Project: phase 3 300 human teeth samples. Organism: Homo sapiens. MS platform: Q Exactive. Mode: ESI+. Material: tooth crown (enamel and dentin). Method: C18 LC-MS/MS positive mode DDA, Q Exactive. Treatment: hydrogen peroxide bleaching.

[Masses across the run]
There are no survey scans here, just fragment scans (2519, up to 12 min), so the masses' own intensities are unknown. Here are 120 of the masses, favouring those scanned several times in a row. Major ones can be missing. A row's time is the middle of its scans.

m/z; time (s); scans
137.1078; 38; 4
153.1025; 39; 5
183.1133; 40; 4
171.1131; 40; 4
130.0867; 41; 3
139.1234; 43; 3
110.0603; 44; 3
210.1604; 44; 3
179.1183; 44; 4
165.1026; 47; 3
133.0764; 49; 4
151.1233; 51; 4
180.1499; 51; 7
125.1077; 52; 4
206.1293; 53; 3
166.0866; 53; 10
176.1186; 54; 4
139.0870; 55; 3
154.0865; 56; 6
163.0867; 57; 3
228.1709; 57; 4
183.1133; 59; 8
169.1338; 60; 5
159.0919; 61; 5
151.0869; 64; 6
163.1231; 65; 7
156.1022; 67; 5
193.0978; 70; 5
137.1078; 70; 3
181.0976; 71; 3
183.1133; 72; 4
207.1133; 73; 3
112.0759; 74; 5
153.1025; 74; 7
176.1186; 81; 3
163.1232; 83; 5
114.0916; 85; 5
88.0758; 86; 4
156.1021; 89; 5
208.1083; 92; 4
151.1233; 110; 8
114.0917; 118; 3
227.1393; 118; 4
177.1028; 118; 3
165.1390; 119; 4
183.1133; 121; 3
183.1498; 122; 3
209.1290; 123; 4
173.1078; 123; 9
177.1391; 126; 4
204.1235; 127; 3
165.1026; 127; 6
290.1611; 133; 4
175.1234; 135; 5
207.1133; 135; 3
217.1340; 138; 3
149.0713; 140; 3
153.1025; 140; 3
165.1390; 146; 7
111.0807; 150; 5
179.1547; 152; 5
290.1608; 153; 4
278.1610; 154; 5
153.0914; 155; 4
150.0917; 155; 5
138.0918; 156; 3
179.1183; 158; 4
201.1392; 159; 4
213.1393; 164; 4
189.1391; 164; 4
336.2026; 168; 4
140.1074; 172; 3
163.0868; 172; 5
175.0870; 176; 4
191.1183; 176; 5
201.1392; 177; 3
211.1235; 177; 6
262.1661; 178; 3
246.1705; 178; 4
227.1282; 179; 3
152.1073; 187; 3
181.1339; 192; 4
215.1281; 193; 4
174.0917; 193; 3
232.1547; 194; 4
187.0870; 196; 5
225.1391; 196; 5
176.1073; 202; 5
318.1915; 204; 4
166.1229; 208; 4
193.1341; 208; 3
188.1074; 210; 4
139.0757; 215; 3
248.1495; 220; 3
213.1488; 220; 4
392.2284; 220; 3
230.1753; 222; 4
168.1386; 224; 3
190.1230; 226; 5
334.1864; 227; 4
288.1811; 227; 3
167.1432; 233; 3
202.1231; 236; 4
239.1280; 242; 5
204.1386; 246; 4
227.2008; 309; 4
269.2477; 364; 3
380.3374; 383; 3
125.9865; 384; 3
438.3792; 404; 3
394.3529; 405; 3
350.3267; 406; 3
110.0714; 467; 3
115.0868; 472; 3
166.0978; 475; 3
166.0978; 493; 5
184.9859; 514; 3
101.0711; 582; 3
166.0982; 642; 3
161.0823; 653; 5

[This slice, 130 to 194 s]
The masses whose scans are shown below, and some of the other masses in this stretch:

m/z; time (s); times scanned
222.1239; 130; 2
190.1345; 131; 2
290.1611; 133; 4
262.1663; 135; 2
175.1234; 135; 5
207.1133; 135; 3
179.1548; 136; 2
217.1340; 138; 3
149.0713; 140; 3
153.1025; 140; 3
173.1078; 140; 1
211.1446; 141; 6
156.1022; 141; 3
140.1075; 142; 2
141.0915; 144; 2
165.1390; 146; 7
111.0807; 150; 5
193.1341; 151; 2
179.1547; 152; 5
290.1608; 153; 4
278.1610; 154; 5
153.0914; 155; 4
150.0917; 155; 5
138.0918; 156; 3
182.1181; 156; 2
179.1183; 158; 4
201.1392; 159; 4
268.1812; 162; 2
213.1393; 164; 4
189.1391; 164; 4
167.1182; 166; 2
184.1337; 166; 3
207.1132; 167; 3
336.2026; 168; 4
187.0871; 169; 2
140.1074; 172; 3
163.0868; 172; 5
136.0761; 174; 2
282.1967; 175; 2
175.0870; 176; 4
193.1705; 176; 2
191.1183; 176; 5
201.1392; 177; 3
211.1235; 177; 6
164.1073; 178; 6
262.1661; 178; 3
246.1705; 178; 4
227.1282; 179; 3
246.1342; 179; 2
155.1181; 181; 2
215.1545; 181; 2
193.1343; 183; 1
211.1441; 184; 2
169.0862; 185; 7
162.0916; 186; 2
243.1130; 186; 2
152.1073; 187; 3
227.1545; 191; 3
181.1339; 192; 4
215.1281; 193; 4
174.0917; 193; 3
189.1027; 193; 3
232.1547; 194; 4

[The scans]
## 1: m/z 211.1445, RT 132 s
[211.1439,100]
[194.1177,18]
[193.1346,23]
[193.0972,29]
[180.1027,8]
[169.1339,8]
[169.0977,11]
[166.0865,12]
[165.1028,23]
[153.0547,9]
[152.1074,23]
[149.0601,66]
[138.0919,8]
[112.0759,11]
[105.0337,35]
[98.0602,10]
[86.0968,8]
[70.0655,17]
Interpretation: The ion is C11H19N2O2+. Confidence 0.99.
Fragment ions:
- 70.0655 C4H8N+ (loss of C7H11NO2)
- 86.0968 C5H12N+ (loss of C6H7NO2)
- 98.0602 C5H8NO+ (loss of C6H11NO)
- 105.0337 C7H5O+
- 112.0759 C6H10NO+ (loss of C5H9NO)
- 138.0919 C8H12NO+ (loss of C3H7NO)
- 152.1074 C9H14NO+ (loss of C2H5NO)
- 165.1028 C9H13N2O+ (loss of C2H6O)
- 166.0865 C9H12NO2+ (loss of C2H7N)
- 169.0977 C8H13N2O2+ (loss of C3H6)
- 169.1339 C9H17N2O+ (loss of C2H2O)
- 180.1027 C10H14NO2+ (loss of CH5N)
- 193.1346 C11H17N2O+ (loss of H2O)
- 194.1177 C11H16NO2+ (loss of NH3)
- 211.1439 C11H19N2O2+ (precursor)

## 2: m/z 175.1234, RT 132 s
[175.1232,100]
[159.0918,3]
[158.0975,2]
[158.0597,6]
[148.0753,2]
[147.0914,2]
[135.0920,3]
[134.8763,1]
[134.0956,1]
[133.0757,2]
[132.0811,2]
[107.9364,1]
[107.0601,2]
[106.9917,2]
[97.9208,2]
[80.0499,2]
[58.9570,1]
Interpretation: Tentative composition C11H15N2+. Confidence 0.55.
Fragment ions:
- 80.0499 C5H6N+ (loss of C6H9N)
- 107.0601 C6H7N2+ (loss of C5H8)
- 132.0811 C9H10N+ (loss of C2H5N)
- 133.0757 C8H9N2+ (loss of C3H6)
- 135.0920 C8H11N2+ (loss of C3H4)
- 147.0914 C9H11N2+ (loss of C2H4)
- 158.0975 C11H12N+ (loss of NH3)
- 159.0918 C10H11N2+ (loss of CH4)
- 175.1232 C11H15N2+ (precursor)
Ranked candidates for C11H14N2 [M+H]+:
- 1,2,3,5,6,7-hexahydrodicyclopenta[b,e]pyridin-8-amine, Nc1c2c(nc3c1CCC3)CCC2 17%
- CC1C=CCC(c2ccccn2)N1 7%
- 2,5,6,7,8,9-hexahydro-1H-pyrido[2,3-b]indole, C1=Cc2c([nH]c3c2CCCC3)NC1 4%
- none of these 72%

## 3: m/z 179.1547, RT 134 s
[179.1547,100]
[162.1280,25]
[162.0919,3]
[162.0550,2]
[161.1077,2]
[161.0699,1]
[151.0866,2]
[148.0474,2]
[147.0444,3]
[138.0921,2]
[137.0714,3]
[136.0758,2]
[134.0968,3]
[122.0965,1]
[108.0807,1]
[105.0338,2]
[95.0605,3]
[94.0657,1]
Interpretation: Tentative composition C11H19N2+. Confidence 0.77.
Fragment ions:
- 94.0657 C6H8N+ (loss of C5H11N)
- 95.0605 C5H7N2+ (loss of C6H12)
- 108.0807 C7H10N+ (loss of C4H9N)
- 122.0965 C8H12N+ (loss of C3H7N)
- 134.0968 C9H12N+ (loss of C2H7N)
- 162.1280 C11H16N+ (loss of NH3)
- 179.1547 C11H19N2+ (precursor)

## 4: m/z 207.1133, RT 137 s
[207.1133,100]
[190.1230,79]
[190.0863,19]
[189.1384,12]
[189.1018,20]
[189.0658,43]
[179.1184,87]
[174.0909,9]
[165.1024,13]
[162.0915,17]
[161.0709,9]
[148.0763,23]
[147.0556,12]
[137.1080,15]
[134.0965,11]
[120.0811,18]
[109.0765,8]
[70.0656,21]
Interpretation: The ion is C11H15N2O2+. Confidence 0.99.
Fragment ions:
- 70.0656 C4H8N+ (loss of C7H7NO2)
- 109.0765 C6H9N2+ (loss of C5H6O2)
- 120.0811 C8H10N+ (loss of C3H5NO2)
- 134.0965 C9H12N+ (loss of C2H3NO2)
- 137.1080 C8H13N2+ (loss of C3H2O2)
- 147.0556 C8H7N2O+ (loss of C3H8O)
- 148.0763 C9H10NO+ (loss of C2H5NO)
- 161.0709 C9H9N2O+ (loss of C2H6O)
- 162.0915 C10H12NO+ (loss of CH3NO)
- 165.1024 C9H13N2O+ (loss of C2H2O)
- 179.1184 C10H15N2O+ (loss of CO)
- 190.0863 C11H12NO2+ (loss of NH3)
- 207.1133 C11H15N2O2+ (precursor)

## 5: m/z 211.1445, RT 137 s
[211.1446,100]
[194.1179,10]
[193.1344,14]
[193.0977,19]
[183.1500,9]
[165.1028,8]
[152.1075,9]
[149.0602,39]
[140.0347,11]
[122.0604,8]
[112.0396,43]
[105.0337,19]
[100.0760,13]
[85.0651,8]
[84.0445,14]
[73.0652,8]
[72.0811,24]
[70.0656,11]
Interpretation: The ion is C11H19N2O2+. Confidence 0.99.
Fragment ions:
- 70.0656 C4H8N+ (loss of C7H11NO2)
- 72.0811 C4H10N+ (loss of C7H9NO2)
- 73.0652 C4H9O+ (loss of C7H10N2O)
- 84.0445 C4H6NO+ (loss of C7H13NO)
- 85.0651 C5H9O+ (loss of C6H10N2O)
- 100.0760 C5H10NO+ (loss of C6H9NO)
- 105.0337 C7H5O+
- 112.0396 C5H6NO2+ (loss of C6H13N)
- 122.0604 C7H8NO+ (loss of C4H11NO)
- 152.1075 C9H14NO+ (loss of C2H5NO)
- 165.1028 C9H13N2O+ (loss of C2H6O)
- 183.1500 C10H19N2O+ (loss of CO)
- 193.1344 C11H17N2O+ (loss of H2O)
- 194.1179 C11H16NO2+ (loss of NH3)
- 211.1446 C11H19N2O2+ (precursor)

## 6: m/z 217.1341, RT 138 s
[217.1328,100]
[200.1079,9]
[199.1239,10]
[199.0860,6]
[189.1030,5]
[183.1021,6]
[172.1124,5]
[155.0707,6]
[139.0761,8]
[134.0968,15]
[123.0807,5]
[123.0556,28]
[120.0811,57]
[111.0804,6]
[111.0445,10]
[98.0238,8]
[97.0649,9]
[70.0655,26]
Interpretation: Ion C13H17N2O+, likely [M+H]+ of C13H16N2O; structure open. Confidence 0.85.
Fragment ions:
- 70.0655 C4H8N+ (loss of C9H9NO)
- 97.0649 C6H9O+ (loss of C7H8N2)
- 111.0804 C7H11O+ (loss of C6H6N2)
- 120.0811 C8H10N+ (loss of C5H7NO)
- 123.0556 C6H7N2O+ (loss of C7H10)
- 123.0807 C8H11O+ (loss of C5H6N2)
- 134.0968 C9H12N+ (loss of C4H5NO)
- 172.1124 C12H14N+ (loss of CH3NO)
- 189.1030 C11H13N2O+ (loss of C2H4)
- 199.1239 C13H15N2+ (loss of H2O)
- 200.1079 C13H14NO+ (loss of NH3)
- 217.1328 C13H17N2O+ (precursor)

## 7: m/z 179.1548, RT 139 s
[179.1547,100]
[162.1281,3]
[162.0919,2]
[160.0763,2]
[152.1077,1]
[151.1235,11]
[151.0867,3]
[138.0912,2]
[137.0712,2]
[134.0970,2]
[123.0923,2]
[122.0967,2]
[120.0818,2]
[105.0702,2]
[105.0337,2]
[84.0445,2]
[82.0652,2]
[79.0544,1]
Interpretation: The ion is C11H19N2+. Confidence 0.98.
Fragment ions:
- 79.0544 C6H7+ (loss of C5H12N2)
- 82.0652 C5H8N+ (loss of C6H11N)
- 105.0702 C8H9+ (loss of C3H10N2)
- 120.0818 C8H10N+ (loss of C3H9N)
- 122.0967 C8H12N+ (loss of C3H7N)
- 123.0923 C7H11N2+ (loss of C4H8)
- 134.0970 C9H12N+ (loss of C2H7N)
- 151.1235 C9H15N2+ (loss of C2H4)
- 162.1281 C11H16N+ (loss of NH3)
- 179.1547 C11H19N2+ (precursor)

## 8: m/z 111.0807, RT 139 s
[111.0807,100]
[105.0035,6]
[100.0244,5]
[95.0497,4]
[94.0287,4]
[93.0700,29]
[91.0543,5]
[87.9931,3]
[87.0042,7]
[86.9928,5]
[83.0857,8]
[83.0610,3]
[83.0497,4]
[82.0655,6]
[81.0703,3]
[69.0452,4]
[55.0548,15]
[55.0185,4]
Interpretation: The ion is C7H11O+. Confidence 1.00.
Fragment ions:
- 55.0185 C3H3O+ (loss of C4H8)
- 55.0548 C4H7+ (loss of C3H4O)
- 81.0703 C6H9+ (loss of CH2O)
- 83.0497 C5H7O+ (loss of C2H4)
- 83.0857 C6H11+ (loss of CO)
- 93.0700 C7H9+ (loss of H2O)
- 95.0497 C6H7O+ (loss of CH4)
- 111.0807 C7H11O+ (precursor)

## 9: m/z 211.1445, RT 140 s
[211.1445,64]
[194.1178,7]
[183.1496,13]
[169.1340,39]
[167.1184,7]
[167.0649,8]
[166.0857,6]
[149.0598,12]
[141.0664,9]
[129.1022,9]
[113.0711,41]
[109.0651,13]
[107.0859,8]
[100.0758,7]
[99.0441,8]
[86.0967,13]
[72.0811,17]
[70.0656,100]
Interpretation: Ion C11H19N2O2+, likely [M+H]+ of C11H18N2O2; structure open. Confidence 0.85.
Fragment ions:
- 70.0656 C4H8N+ (loss of C7H11NO2)
- 72.0811 C4H10N+ (loss of C7H9NO2)
- 86.0967 C5H12N+ (loss of C6H7NO2)
- 99.0441 C5H7O2+ (loss of C6H12N2)
- 100.0758 C5H10NO+ (loss of C6H9NO)
- 107.0859 C8H11+ (loss of C3H8N2O2)
- 109.0651 C7H9O+ (loss of C4H10N2O)
- 113.0711 C5H9N2O+ (loss of C6H10O)
- 129.1022 C6H13N2O+ (loss of C5H6O)
- 141.0664 C6H9N2O2+ (loss of C5H10)
- 167.1184 C9H15N2O+ (loss of C2H4O)
- 169.1340 C9H17N2O+ (loss of C2H2O)
- 183.1496 C10H19N2O+ (loss of CO)
- 194.1178 C11H16NO2+ (loss of NH3)
- 211.1445 C11H19N2O2+ (precursor)
Ranked candidates for C11H18N2O2 [M+H]+:
- Cyclo(proline-leucine), CC(C)CC1NC(=O)C2CCCN2C1=O 29%
- none of these 71%

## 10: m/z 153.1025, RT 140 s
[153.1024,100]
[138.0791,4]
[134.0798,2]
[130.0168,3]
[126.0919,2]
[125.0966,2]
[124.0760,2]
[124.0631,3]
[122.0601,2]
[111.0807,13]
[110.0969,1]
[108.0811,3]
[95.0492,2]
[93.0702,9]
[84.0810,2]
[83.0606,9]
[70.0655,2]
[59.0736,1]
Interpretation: The ion is C8H13N2O+. Confidence 0.99.
Fragment ions:
- 70.0655 C4H8N+ (loss of C4H5NO)
- 83.0606 C4H7N2+ (loss of C4H6O)
- 84.0810 C5H10N+ (loss of C3H3NO)
- 93.0702 C7H9+ (loss of CH4N2O)
- 95.0492 C6H7O+ (loss of C2H6N2)
- 108.0811 C7H10N+ (loss of CH3NO)
- 110.0969 C7H12N+ (loss of HNCO)
- 111.0807 C7H11O+ (loss of CH2N2)
- 122.0601 C7H8NO+ (loss of CH5N)
- 124.0631 C6H8N2O+•
- 124.0760 C7H10NO+ (loss of CH3N)
- 126.0919 C7H12NO+ (loss of HCN)
- 138.0791 C7H10N2O+•
- 153.1024 C8H13N2O+ (precursor)

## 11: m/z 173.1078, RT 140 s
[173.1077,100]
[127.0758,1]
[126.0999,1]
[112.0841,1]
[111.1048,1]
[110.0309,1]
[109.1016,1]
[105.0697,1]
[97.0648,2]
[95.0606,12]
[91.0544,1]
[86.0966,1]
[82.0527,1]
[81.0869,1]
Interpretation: The ion is C11H13N2+. Confidence 0.98.
Fragment ions:
- 91.0544 C7H7+ (loss of C4H6N2)
- 95.0606 C5H7N2+ (loss of C6H6)
- 105.0697 C8H9+ (loss of C3H4N2)
- 173.1077 C11H13N2+ (precursor)

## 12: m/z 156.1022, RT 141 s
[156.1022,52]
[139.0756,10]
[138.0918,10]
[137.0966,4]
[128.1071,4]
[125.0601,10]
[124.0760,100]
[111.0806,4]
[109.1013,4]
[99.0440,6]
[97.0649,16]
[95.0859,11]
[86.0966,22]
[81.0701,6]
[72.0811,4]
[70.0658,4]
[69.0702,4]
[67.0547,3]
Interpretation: Ion C8H14NO2+, likely [M+H]+ of C8H13NO2; structure open. Confidence 0.88.
Fragment ions:
- 72.0811 C4H10N+ (loss of C4H4O2)
- 81.0701 C6H9+ (loss of C2H5NO2)
- 86.0966 C5H12N+ (loss of C3H2O2)
- 95.0859 C7H11+ (loss of CH3NO2)
- 97.0649 C6H9O+ (loss of C2H5NO)
- 99.0440 C5H7O2+ (loss of C3H7N)
- 124.0760 C7H10NO+ (loss of CH4O)
- 125.0601 C7H9O2+ (loss of CH5N)
- 128.1071 C7H14NO+ (loss of CO)
- 138.0918 C8H12NO+ (loss of H2O)
- 139.0756 C8H11O2+ (loss of NH3)
- 156.1022 C8H14NO2+ (precursor)

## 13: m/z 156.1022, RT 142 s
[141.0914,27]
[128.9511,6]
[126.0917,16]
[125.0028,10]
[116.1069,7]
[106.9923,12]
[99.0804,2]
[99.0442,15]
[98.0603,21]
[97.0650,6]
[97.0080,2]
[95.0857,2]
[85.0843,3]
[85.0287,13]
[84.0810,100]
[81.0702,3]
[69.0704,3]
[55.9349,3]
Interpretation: The ion is C8H14NO2+. Confidence 0.99.
Fragment ions:
- 84.0810 C5H10N+ (loss of C3H4O2)
- 85.0287 C4H5O2+ (loss of C4H9N)
- 97.0650 C6H9O+ (loss of C2H5NO)
- 98.0603 C5H8NO+ (loss of C3H6O)
- 99.0442 C5H7O2+ (loss of C3H7N)
- 126.0917 C7H12NO+ (loss of CH2O)

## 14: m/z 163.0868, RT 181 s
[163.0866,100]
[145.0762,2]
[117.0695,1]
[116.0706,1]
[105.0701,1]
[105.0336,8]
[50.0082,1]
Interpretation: The ion is C9H11N2O+. Confidence 1.00.
Fragment ions:
- 105.0336 C7H5O+ (loss of C2H6N2)
- 105.0701 C8H9+ (loss of CH2N2O)
- 145.0762 C9H9N2+ (loss of H2O)
- 163.0866 C9H11N2O+ (precursor)

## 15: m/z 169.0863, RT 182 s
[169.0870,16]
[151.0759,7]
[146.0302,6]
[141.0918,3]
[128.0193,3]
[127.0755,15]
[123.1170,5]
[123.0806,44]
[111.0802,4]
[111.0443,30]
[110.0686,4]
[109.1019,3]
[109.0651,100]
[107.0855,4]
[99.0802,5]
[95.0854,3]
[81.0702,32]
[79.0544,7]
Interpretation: The ion is C9H13O3+. Confidence 1.00.
Fragment ions:
- 79.0544 C6H7+ (loss of C3H6O3)
- 81.0702 C6H9+ (loss of C3H4O3)
- 99.0802 C6H11O+ (loss of C3H2O2)
- 107.0855 C8H11+ (loss of CH2O3)
- 109.0651 C7H9O+ (loss of C2H4O2)
- 111.0443 C6H7O2+ (loss of C3H6O)
- 123.0806 C8H11O+ (loss of CH2O2)
- 127.0755 C7H11O2+ (loss of C2H2O)
- 151.0759 C9H11O2+ (loss of H2O)
- 169.0870 C9H13O3+ (precursor)

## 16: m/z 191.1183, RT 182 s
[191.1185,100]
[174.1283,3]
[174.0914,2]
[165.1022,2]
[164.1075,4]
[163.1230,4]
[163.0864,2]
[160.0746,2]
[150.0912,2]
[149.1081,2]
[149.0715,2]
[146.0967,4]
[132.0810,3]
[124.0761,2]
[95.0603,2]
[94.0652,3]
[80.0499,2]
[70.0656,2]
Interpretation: The ion is C11H15N2O+. Confidence 0.97.
Fragment ions:
- 70.0656 C4H8N+ (loss of C7H7NO)
- 80.0499 C5H6N+ (loss of C6H9NO)
- 94.0652 C6H8N+ (loss of C5H7NO)
- 95.0603 C5H7N2+ (loss of C6H8O)
- 124.0761 C7H10NO+ (loss of C4H5N)
- 132.0810 C9H10N+ (loss of C2H5NO)
- 146.0967 C10H12N+ (loss of CH3NO)
- 149.0715 C8H9N2O+ (loss of C3H6)
- 149.1081 C9H13N2+ (loss of C2H2O)
- 150.0912 C9H12NO+ (loss of C2H3N)
- 163.0864 C9H11N2O+ (loss of C2H4)
- 163.1230 C10H15N2+ (loss of CO)
- 164.1075 C10H14NO+ (loss of HCN)
- 165.1022 C9H13N2O+ (loss of C2H2)
- 174.0914 C11H12NO+ (loss of NH3)
- 191.1185 C11H15N2O+ (precursor)

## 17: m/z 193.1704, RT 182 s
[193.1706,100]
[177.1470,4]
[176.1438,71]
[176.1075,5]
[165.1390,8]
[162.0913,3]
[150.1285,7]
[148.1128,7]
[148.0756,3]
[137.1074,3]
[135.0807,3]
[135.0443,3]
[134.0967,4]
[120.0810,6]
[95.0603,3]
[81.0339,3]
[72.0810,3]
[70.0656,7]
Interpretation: Ion C12H21N2+, likely [M+H]+ of C12H20N2; structure open. Confidence 0.77.
Fragment ions:
- 70.0656 C4H8N+ (loss of C8H13N)
- 72.0810 C4H10N+ (loss of C8H11N)
- 120.0810 C8H10N+ (loss of C4H11N)
- 134.0967 C9H12N+ (loss of C3H9N)
- 148.1128 C10H14N+ (loss of C2H7N)
- 150.1285 C10H16N+ (loss of C2H5N)
- 165.1390 C10H17N2+ (loss of C2H4)
- 176.1438 C12H18N+ (loss of NH3)
- 193.1706 C12H21N2+ (precursor)

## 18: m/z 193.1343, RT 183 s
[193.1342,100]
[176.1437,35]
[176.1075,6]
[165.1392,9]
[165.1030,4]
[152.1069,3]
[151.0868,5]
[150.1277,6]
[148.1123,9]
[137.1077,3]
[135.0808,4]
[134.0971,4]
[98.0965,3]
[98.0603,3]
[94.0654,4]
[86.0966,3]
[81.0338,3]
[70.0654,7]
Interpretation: Tentative composition C11H17N2O+. A better scan would help confirm this. Confidence 0.85.
Fragment ions:
- 70.0654 C4H8N+ (loss of C7H9NO)
- 81.0338 C5H5O+ (loss of C6H12N2)
- 86.0966 C5H12N+ (loss of C6H5NO)
- 94.0654 C6H8N+ (loss of C5H9NO)
- 98.0603 C5H8NO+ (loss of C6H9N)
- 98.0965 C6H12N+ (loss of C5H5NO)
- 134.0971 C9H12N+ (loss of C2H5NO)
- 135.0808 C9H11O+ (loss of C2H6N2)
- 137.1077 C8H13N2+ (loss of C3H4O)
- 148.1123 C10H14N+ (loss of CH3NO)
- 150.1277 C10H16N+ (loss of HNCO)
- 151.0868 C8H11N2O+ (loss of C3H6)
- 152.1069 C9H14NO+ (loss of C2H3N)
- 165.1030 C9H13N2O+ (loss of C2H4)
- 165.1392 C10H17N2+ (loss of CO)
- 176.1075 C11H14NO+ (loss of NH3)
- 193.1342 C11H17N2O+ (precursor)

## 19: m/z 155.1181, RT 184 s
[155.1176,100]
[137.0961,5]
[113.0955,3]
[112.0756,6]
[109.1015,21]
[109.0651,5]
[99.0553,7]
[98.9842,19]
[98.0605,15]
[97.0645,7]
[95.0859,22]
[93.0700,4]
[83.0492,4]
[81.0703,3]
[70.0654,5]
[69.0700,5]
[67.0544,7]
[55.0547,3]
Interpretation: The ion is C8H15N2O+. Confidence 1.00.
Fragment ions:
- 55.0547 C4H7+ (loss of C4H8N2O)
- 67.0544 C5H7+ (loss of C3H8N2O)
- 69.0700 C5H9+ (loss of C3H6N2O)
- 70.0654 C4H8N+ (loss of C4H7NO)
- 81.0703 C6H9+ (loss of C2H6N2O)
- 83.0492 C5H7O+ (loss of C3H8N2)
- 93.0700 C7H9+ (loss of CH6N2O)
- 95.0859 C7H11+ (loss of CH4N2O)
- 97.0645 C6H9O+ (loss of C2H6N2)
- 98.0605 C5H8NO+ (loss of C3H7N)
- 99.0553 C4H7N2O+ (loss of C4H8)
- 109.0651 C7H9O+ (loss of CH6N2)
- 112.0756 C6H10NO+ (loss of C2H5N)
- 113.0955 C7H13O+ (loss of CH2N2)
- 155.1176 C8H15N2O+ (precursor)

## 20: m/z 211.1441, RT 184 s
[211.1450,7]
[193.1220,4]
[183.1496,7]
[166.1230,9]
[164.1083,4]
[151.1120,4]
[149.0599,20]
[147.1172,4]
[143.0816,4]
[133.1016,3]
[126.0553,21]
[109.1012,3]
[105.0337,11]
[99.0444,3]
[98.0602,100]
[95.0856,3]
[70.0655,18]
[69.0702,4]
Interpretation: Ion C11H19N2O2+, likely [M+H]+ of C11H18N2O2; structure open. Confidence 0.86.
Fragment ions:
- 69.0702 C5H9+ (loss of C6H10N2O2)
- 70.0655 C4H8N+ (loss of C7H11NO2)
- 98.0602 C5H8NO+ (loss of C6H11NO)
- 105.0337 C7H5O+
- 126.0553 C6H8NO2+ (loss of C5H11N)
- 143.0816 C6H11N2O2+ (loss of C5H8)
- 151.1120 C10H15O+ (loss of CH4N2O)
- 166.1230 C10H16NO+ (loss of CH3NO)
- 183.1496 C10H19N2O+ (loss of CO)
- 211.1450 C11H19N2O2+ (precursor)

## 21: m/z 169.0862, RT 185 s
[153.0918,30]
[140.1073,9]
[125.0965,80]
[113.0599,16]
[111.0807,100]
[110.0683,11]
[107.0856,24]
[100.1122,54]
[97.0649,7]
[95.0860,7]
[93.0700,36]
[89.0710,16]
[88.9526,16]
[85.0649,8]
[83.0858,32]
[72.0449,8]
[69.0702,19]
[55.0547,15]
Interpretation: The ion is C9H13O3+. Confidence 1.00.
Fragment ions:
- 55.0547 C4H7+ (loss of C5H6O3)
- 69.0702 C5H9+ (loss of C4H4O3)
- 83.0858 C6H11+ (loss of C3H2O3)
- 85.0649 C5H9O+ (loss of C4H4O2)
- 93.0700 C7H9+ (loss of C2H4O3)
- 95.0860 C7H11+ (loss of C2H2O3)
- 97.0649 C6H9O+ (loss of C3H4O2)
- 107.0856 C8H11+ (loss of CH2O3)
- 111.0807 C7H11O+ (loss of C2H2O2)
- 113.0599 C6H9O2+ (loss of C3H4O)
- 125.0965 C8H13O+ (loss of CO2)

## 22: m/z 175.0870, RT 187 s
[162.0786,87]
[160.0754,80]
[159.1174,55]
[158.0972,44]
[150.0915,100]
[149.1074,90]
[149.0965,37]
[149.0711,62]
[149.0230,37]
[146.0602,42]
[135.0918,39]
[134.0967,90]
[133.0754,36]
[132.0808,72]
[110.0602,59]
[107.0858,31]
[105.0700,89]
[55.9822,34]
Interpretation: Tentative composition C10H11N2O+. A better scan would help confirm this.

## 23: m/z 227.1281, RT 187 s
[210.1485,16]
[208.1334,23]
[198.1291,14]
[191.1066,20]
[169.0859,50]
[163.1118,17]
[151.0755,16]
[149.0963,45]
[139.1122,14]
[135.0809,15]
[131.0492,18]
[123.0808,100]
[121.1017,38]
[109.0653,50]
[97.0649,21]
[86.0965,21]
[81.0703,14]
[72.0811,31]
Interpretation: Precursor loses 2 H2O to 191.1066, CH2O2 + H2O to 163.1118, C6H10O4 to 81.0703. Small ions: 149.0963 C10H13O+, 139.1122 C9H15O+, 135.0809 C9H11O+, 123.0808 C8H11O+, 121.1017 C9H13+, 109.0653 C7H9O+, 97.0649 C6H9O+, 86.0965 C5H12N+, 81.0703 C6H9+, 72.0811 C4H10N+. Commonly read as 86.0965 (leucine or isoleucine immonium), though other structures fit.

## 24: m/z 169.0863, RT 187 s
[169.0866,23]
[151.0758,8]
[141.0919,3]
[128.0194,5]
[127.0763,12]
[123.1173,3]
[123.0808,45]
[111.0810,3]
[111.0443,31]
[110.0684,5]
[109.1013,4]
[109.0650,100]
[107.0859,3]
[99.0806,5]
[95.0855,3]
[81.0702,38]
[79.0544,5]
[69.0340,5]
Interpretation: The ion is C9H13O3+. Confidence 1.00.
Fragment ions:
- 69.0340 C4H5O+ (loss of C5H8O2)
- 79.0544 C6H7+ (loss of C3H6O3)
- 81.0702 C6H9+ (loss of C3H4O3)
- 99.0806 C6H11O+ (loss of C3H2O2)
- 109.0650 C7H9O+ (loss of C2H4O2)
- 111.0443 C6H7O2+ (loss of C3H6O)
- 123.0808 C8H11O+ (loss of CH2O2)
- 127.0763 C7H11O2+ (loss of C2H2O)
- 151.0758 C9H11O2+ (loss of H2O)
- 169.0866 C9H13O3+ (precursor)

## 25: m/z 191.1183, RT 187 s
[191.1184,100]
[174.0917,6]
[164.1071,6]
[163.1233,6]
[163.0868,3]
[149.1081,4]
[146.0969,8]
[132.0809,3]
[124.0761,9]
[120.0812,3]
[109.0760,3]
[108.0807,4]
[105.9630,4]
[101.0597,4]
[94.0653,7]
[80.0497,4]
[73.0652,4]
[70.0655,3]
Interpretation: The ion is C11H15N2O+. Confidence 0.94.
Fragment ions:
- 70.0655 C4H8N+ (loss of C7H7NO)
- 73.0652 C4H9O+ (loss of C7H6N2)
- 80.0497 C5H6N+ (loss of C6H9NO)
- 94.0653 C6H8N+ (loss of C5H7NO)
- 108.0807 C7H10N+ (loss of C4H5NO)
- 109.0760 C6H9N2+ (loss of C5H6O)
- 120.0812 C8H10N+ (loss of C3H5NO)
- 124.0761 C7H10NO+ (loss of C4H5N)
- 132.0809 C9H10N+ (loss of C2H5NO)
- 146.0969 C10H12N+ (loss of CH3NO)
- 149.1081 C9H13N2+ (loss of C2H2O)
- 163.0868 C9H11N2O+ (loss of C2H4)
- 163.1233 C10H15N2+ (loss of CO)
- 164.1071 C10H14NO+ (loss of HCN)
- 174.0917 C11H12NO+ (loss of NH3)
- 191.1184 C11H15N2O+ (precursor)

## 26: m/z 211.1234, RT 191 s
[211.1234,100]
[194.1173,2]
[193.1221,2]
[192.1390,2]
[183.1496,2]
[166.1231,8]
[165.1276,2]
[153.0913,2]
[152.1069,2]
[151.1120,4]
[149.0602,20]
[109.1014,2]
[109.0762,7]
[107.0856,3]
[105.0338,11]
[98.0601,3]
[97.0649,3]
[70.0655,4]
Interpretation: Tentative composition C14H15N2+. The call may need more than this one scan.

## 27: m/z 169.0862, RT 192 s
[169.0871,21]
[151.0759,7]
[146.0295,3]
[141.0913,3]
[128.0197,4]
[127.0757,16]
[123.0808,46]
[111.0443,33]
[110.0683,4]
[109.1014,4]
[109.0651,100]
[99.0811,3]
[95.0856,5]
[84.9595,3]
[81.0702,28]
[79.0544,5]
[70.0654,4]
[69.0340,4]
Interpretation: The ion is C9H13O3+. Confidence 1.00.
Fragment ions:
- 79.0544 C6H7+ (loss of C3H6O3)
- 81.0702 C6H9+ (loss of C3H4O3)
- 95.0856 C7H11+ (loss of C2H2O3)
- 109.0651 C7H9O+ (loss of C2H4O2)
- 111.0443 C6H7O2+ (loss of C3H6O)
- 123.0808 C8H11O+ (loss of CH2O2)
- 127.0757 C7H11O2+ (loss of C2H2O)
- 151.0759 C9H11O2+ (loss of H2O)
- 169.0871 C9H13O3+ (precursor)

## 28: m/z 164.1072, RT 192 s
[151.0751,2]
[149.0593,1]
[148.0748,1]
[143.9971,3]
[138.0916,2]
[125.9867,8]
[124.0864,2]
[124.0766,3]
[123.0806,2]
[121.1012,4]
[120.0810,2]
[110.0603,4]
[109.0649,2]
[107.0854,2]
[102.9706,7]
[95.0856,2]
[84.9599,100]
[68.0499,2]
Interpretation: Tentative composition C10H14NO+. May be an in-source fragment. Some main peaks are unassigned, so the spectrum may be mixed.

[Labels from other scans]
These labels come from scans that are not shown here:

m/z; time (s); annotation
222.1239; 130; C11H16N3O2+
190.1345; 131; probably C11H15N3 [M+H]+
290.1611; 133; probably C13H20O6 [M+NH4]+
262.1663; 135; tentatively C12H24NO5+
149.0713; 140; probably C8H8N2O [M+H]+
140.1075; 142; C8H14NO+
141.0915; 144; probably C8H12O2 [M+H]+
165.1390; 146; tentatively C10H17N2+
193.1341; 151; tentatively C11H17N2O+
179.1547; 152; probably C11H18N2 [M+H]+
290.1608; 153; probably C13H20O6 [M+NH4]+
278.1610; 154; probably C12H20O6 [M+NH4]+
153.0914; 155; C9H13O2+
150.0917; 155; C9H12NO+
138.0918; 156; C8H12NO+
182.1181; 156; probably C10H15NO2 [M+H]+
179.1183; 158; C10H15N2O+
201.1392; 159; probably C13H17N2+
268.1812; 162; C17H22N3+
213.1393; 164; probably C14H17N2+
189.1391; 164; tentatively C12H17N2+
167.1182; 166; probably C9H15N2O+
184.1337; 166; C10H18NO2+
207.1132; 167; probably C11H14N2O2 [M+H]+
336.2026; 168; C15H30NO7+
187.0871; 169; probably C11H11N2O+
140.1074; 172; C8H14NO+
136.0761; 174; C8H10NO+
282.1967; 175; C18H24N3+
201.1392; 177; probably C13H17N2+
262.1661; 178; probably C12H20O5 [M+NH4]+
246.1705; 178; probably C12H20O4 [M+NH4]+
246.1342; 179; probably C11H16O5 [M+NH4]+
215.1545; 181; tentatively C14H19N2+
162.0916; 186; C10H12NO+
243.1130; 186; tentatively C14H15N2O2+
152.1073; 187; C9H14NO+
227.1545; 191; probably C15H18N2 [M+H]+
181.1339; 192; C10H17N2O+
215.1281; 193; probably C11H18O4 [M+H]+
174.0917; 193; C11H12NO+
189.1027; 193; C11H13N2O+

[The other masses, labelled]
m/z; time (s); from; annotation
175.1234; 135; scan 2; tentatively C11H15N2+
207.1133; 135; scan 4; C11H15N2O2+
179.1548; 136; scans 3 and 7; tentatively C11H19N2+
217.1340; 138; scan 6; probably C13H16N2O [M+H]+
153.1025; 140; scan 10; C8H13N2O+
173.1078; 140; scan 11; C11H13N2+
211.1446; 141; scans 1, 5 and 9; probably C11H18N2O2 [M+H]+
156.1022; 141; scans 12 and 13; probably C8H13NO2 [M+H]+
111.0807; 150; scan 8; C7H11O+
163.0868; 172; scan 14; C9H11N2O+
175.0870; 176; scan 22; tentatively C10H11N2O+
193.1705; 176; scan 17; probably C12H20N2 [M+H]+
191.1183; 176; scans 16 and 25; C11H15N2O+
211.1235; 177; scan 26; tentatively C14H15N2+
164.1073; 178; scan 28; tentatively C10H14NO+ (the spectrum may be mixed)
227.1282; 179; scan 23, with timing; probably [M+H-H2O]+ of the molecule that gives 262.1661 (C12H20O5)
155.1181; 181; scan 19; C8H15N2O+
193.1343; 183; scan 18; tentatively C11H17N2O+
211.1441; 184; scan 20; probably C11H18N2O2 [M+H]+
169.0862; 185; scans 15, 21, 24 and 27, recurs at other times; C9H13O3+ (perhaps background, or a peak's tail)
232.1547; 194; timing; probably [M+NH4]+ of the molecule that gives 215.1281 (C11H18O4)

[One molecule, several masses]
- At 178 s, 2 masses probably come from one molecule, C12H20O5: 262.1661 [M+NH4]+ and 227.1282 [M+H-H2O]+.
- At 193 s, 2 masses probably come from one molecule, C11H18O4: 215.1281 [M+H]+ and 232.1547 [M+NH4]+.